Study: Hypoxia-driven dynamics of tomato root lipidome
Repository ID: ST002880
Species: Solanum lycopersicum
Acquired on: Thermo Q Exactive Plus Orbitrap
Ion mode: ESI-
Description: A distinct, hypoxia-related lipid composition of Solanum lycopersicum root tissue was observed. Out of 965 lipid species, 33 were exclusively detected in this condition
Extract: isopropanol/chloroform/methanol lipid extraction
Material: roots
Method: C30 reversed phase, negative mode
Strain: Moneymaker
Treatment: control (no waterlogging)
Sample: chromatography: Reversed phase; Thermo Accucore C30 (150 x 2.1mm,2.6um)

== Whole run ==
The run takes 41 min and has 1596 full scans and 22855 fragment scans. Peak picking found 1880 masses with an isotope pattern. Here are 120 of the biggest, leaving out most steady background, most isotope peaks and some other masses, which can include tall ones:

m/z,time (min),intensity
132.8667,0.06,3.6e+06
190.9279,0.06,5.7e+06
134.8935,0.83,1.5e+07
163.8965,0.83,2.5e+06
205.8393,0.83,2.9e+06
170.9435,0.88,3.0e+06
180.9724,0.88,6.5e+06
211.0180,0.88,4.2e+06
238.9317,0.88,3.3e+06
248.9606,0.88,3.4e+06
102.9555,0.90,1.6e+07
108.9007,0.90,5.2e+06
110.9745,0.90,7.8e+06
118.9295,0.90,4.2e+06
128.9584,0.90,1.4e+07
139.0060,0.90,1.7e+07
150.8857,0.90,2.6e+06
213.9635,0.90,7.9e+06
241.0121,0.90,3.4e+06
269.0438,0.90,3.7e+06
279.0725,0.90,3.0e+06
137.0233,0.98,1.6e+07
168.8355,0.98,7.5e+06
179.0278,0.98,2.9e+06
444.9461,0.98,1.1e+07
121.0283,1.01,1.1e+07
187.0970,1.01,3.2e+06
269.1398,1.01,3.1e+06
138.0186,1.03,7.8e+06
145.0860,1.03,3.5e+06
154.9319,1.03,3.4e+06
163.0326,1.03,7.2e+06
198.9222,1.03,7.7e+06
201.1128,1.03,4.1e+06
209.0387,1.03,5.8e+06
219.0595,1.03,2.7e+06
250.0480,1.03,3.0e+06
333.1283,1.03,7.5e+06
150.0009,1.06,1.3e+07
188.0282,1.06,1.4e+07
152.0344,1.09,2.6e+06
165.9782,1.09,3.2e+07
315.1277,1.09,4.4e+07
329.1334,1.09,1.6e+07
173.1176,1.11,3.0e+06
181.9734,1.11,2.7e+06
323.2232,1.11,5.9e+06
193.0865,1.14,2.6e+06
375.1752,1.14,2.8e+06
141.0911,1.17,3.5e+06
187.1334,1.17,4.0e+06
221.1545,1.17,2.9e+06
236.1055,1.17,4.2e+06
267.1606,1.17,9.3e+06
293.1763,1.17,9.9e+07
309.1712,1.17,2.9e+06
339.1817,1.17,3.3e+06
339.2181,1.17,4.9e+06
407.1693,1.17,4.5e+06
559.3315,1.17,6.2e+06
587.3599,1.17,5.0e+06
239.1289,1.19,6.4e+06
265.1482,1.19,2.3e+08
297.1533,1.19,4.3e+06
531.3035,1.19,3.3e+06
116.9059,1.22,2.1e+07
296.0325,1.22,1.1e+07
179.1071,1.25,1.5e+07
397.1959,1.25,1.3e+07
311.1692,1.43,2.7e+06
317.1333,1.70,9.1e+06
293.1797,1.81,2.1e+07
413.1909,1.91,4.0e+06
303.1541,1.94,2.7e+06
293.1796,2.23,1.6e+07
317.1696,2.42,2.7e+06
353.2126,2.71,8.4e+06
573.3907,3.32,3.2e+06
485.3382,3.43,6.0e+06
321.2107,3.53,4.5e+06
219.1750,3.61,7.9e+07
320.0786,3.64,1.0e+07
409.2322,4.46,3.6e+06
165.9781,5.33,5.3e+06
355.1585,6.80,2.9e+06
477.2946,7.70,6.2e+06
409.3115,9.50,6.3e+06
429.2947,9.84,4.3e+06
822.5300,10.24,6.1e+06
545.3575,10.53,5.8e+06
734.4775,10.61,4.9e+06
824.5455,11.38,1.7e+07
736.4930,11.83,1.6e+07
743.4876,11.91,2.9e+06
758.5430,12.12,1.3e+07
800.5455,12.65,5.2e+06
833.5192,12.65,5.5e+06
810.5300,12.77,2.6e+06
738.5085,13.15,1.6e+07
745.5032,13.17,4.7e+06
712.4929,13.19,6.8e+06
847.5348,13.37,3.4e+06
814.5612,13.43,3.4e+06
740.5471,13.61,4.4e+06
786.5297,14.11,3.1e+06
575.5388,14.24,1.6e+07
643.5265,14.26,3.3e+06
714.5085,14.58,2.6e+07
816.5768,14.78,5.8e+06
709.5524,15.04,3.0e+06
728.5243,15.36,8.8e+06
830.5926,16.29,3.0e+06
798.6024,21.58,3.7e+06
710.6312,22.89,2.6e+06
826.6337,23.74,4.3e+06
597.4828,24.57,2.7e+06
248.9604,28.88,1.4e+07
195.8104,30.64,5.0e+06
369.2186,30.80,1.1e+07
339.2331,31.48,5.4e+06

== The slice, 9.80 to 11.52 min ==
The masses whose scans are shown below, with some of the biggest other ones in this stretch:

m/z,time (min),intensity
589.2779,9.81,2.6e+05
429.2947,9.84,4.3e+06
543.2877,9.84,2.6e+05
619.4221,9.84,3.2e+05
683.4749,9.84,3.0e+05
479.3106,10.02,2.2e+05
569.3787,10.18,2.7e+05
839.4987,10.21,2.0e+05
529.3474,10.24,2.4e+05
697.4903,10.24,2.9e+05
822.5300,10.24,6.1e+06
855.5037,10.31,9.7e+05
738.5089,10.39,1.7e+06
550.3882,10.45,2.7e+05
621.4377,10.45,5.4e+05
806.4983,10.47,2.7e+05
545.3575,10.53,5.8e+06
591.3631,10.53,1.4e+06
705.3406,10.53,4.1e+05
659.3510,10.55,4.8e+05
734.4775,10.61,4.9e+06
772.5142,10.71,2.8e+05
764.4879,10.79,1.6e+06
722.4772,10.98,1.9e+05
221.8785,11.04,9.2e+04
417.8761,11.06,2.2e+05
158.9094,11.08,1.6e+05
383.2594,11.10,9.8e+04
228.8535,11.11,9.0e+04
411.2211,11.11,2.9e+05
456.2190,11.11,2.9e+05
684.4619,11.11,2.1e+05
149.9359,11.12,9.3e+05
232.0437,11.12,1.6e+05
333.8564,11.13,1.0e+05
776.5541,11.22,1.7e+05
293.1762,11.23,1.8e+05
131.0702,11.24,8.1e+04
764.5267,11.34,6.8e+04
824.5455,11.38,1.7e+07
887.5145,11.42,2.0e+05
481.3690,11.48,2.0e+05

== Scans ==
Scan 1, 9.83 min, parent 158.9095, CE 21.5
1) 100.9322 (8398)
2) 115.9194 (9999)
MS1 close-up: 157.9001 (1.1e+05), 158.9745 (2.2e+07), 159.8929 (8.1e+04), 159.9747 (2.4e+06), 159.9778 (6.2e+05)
Reads as inorganic or metal-containing ion. The spectrum may be mixed.

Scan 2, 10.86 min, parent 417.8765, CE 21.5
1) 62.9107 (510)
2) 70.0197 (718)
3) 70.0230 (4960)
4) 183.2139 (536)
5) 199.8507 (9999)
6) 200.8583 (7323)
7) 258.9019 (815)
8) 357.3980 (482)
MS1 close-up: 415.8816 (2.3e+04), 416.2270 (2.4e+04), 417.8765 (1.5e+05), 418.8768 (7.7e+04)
Reads as inorganic or metal-containing ion.

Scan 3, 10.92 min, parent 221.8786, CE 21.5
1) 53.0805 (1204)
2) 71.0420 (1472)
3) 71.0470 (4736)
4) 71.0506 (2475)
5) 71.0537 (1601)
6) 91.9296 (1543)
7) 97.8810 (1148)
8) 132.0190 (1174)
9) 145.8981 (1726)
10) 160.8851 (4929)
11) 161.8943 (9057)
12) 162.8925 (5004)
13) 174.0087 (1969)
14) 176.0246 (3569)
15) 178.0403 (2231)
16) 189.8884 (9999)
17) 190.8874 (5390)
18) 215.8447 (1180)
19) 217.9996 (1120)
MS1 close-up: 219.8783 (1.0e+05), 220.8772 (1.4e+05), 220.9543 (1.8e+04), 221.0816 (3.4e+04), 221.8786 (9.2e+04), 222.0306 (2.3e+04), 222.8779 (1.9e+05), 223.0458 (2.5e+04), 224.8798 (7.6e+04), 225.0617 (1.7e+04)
Reads as inorganic or metal-containing ion.

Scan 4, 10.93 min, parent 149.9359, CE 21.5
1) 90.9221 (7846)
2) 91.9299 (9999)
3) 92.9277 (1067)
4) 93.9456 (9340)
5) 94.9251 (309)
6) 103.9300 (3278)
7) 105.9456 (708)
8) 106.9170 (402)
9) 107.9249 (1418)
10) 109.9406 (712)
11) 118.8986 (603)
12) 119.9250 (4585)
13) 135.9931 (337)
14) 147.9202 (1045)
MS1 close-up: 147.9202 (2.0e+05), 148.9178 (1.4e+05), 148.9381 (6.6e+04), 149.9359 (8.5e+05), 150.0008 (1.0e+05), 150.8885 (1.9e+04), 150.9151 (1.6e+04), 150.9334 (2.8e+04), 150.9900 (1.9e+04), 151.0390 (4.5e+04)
Reads as inorganic or metal-containing ion.

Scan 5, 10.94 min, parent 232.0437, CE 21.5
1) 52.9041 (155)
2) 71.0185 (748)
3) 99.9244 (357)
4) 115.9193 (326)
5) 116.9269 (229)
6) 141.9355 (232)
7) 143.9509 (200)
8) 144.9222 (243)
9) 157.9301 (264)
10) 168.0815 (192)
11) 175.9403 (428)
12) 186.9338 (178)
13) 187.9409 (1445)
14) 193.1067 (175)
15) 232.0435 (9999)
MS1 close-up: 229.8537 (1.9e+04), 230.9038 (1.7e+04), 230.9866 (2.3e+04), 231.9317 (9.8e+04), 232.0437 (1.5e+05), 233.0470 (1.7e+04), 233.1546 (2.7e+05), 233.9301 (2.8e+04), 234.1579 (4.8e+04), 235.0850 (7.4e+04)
Reads as inorganic or metal-containing ion.

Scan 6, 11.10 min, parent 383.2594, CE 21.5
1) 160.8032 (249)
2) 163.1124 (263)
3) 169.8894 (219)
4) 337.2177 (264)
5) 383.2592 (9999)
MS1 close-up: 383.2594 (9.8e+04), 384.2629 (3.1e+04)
Composition C25H35O3-; not identified further.
Structure candidates for C25H36O3 [M-H]-, most likely first: CCOC(c1cc(C)cc(C(C)(C)C)c1O)c1cc(C)cc(C(C)(C)C)c1O: 12% | none of these: 88%

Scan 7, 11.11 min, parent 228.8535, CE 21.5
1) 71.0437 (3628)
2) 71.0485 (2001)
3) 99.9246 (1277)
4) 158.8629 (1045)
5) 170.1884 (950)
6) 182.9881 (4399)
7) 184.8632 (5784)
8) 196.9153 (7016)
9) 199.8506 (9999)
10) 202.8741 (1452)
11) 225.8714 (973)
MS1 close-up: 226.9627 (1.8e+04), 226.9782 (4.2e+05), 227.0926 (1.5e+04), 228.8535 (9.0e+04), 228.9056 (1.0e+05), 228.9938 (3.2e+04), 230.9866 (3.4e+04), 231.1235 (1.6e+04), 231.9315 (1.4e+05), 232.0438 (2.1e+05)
Reads as inorganic or metal-containing ion. The spectrum may be mixed.

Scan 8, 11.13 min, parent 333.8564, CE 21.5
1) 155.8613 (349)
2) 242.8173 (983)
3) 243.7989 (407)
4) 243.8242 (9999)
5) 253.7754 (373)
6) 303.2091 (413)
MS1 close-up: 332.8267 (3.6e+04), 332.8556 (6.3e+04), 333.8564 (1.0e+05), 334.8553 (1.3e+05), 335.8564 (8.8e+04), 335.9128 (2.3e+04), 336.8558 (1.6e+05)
Reads as inorganic or metal-containing ion. This scan alone may not settle the call.

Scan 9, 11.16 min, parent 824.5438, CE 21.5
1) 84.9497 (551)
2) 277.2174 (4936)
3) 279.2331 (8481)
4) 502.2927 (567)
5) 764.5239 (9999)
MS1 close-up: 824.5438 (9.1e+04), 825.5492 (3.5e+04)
Fragment formulas: 764.5239 C43H75NO8P-, 279.2331 C18H31O2-, 277.2174 C18H29O2-. PC 18:2_18:3, C44H78NO8P, [M+HCOO]-; phosphatidylcholine by its class-specific fragments. Chain lengths come from the fragments; sn-positions and double-bond positions are open.

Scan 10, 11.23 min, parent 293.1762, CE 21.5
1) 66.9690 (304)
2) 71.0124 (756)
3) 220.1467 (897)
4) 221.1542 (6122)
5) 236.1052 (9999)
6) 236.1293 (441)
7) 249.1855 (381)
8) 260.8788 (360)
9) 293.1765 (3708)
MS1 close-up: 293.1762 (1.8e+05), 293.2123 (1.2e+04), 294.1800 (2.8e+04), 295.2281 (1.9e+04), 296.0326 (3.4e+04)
Composition C17H25O4-; not identified further.

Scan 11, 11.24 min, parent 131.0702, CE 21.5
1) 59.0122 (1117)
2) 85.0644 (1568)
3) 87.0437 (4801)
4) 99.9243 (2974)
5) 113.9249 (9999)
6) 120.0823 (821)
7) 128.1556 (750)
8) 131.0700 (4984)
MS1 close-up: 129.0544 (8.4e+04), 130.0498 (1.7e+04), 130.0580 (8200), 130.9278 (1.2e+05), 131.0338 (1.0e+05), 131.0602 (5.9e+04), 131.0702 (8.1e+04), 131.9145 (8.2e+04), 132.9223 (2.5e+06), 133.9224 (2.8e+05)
No confident match or formula. The spectrum may be mixed.

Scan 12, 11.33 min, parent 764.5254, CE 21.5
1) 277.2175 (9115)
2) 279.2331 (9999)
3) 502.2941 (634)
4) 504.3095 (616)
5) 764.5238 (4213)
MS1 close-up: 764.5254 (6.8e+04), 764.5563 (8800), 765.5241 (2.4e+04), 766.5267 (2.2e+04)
Appears at about the same time as scan 9, whose fragments include this mass, so it may be a piece formed before the scan. From this scan alone: C43H75NO8P-; most likely C43H76NO8P as [M-H]-. No structure assigned.

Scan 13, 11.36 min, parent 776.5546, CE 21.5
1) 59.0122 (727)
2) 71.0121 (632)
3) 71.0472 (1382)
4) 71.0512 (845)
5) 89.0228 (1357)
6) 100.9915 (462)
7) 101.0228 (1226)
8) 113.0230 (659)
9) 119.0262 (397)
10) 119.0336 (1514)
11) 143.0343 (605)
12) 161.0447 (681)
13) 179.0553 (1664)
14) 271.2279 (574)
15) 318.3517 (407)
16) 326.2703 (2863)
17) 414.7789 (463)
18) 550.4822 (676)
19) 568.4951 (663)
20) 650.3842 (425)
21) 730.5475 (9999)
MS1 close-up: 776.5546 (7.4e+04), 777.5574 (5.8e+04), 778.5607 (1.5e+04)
Assigned product ions: 730.5475 C40H76NO10-, 326.2703 C19H36NO3-, 179.0553 C6H11O6-, 71.0512 C4H7O-. Composition C41H78NO12-; not identified further.

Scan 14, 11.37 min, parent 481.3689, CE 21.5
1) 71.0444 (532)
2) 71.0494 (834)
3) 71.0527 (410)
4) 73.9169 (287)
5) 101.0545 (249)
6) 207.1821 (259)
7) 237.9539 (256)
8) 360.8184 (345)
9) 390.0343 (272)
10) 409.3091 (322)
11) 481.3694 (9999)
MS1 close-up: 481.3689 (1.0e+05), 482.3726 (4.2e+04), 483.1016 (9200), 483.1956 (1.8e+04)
Best ion formula, uncertain: C32H49O3-. This scan alone may not settle the call.

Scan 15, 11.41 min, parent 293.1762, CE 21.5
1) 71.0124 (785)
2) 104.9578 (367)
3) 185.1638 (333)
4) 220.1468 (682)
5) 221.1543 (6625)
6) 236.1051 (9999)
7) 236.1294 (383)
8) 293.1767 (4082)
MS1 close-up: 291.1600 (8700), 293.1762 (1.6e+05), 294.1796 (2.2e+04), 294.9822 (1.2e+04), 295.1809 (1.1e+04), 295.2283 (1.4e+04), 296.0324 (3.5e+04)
C17H25O4-; most likely C17H26O4 as [M-H]-. No structure assigned.
Structure candidates for C17H26O4 [M-H]-, most likely first: CC(C)(C)C1=CC(O)(CCC(=O)O)C=C(C(C)(C)C)C1=O: 37% | CCOC(=O)C1=CC(O)(C(C)(C)C)C(=O)C(C(C)(C)C)=C1: 4% | (3,5-ditert-butyl-4-hydroxyphenyl) 3-hydroxypropanoate, CC(C)(C)c1cc(OC(=O)CCO)cc(C(C)(C)C)c1O: 4% | none of these: 55%

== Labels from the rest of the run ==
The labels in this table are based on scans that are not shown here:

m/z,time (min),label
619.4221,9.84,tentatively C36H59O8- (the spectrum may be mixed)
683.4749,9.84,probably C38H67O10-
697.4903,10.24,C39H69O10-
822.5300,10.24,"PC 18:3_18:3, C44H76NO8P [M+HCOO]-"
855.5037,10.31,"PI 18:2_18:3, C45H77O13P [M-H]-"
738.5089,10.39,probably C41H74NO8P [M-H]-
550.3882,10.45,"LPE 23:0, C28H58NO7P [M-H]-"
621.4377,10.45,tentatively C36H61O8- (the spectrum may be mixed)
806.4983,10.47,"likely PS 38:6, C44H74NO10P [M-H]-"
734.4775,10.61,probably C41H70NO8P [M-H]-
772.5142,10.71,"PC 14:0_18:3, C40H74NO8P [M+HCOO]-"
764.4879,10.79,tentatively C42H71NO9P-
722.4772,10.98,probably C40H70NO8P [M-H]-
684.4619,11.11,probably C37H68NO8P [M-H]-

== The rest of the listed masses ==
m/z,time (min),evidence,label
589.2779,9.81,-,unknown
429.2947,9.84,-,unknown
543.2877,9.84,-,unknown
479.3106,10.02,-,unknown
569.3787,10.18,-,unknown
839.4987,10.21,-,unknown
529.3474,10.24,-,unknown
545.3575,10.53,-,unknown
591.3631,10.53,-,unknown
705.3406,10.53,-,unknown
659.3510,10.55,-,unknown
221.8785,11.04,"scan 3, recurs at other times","probably an inorganic or metal-containing ion (perhaps background, or a peak's tail)"
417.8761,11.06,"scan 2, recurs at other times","probably an inorganic or metal-containing ion (perhaps background, or a peak's tail)"
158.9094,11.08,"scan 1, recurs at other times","probably an inorganic or metal-containing ion (perhaps background, or a peak's tail)"
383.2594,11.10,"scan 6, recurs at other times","C25H35O3- (perhaps background, or a peak's tail)"
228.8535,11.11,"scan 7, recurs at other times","probably an inorganic or metal-containing ion (perhaps background, or a peak's tail)"
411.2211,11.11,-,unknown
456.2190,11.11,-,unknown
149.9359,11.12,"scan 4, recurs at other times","probably an inorganic or metal-containing ion (perhaps background, or a peak's tail)"
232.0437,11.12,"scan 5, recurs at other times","probably an inorganic or metal-containing ion (perhaps background, or a peak's tail)"
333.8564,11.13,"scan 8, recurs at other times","probably an inorganic or metal-containing ion (perhaps background, or a peak's tail)"
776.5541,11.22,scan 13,C41H78NO12-
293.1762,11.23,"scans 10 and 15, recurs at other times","probably C17H26O4 [M-H]- (perhaps background, or a peak's tail)"
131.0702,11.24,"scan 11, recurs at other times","unknown (perhaps background, or a peak's tail)"
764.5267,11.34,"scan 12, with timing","C43H75NO8P-, probably an in-source fragment of the molecule that gives 824.5455 (PC 18:2_18:3)"
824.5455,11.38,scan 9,"PC 18:2_18:3, C44H78NO8P [M+HCOO]-"
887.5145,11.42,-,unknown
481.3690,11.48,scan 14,tentatively C32H49O3-

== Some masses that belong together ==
- At 11.38 min, 2 masses probably come from one molecule, PC 18:2_18:3 (C44H78NO8P): 824.5455 [M+HCOO]- and 764.5267 fragment.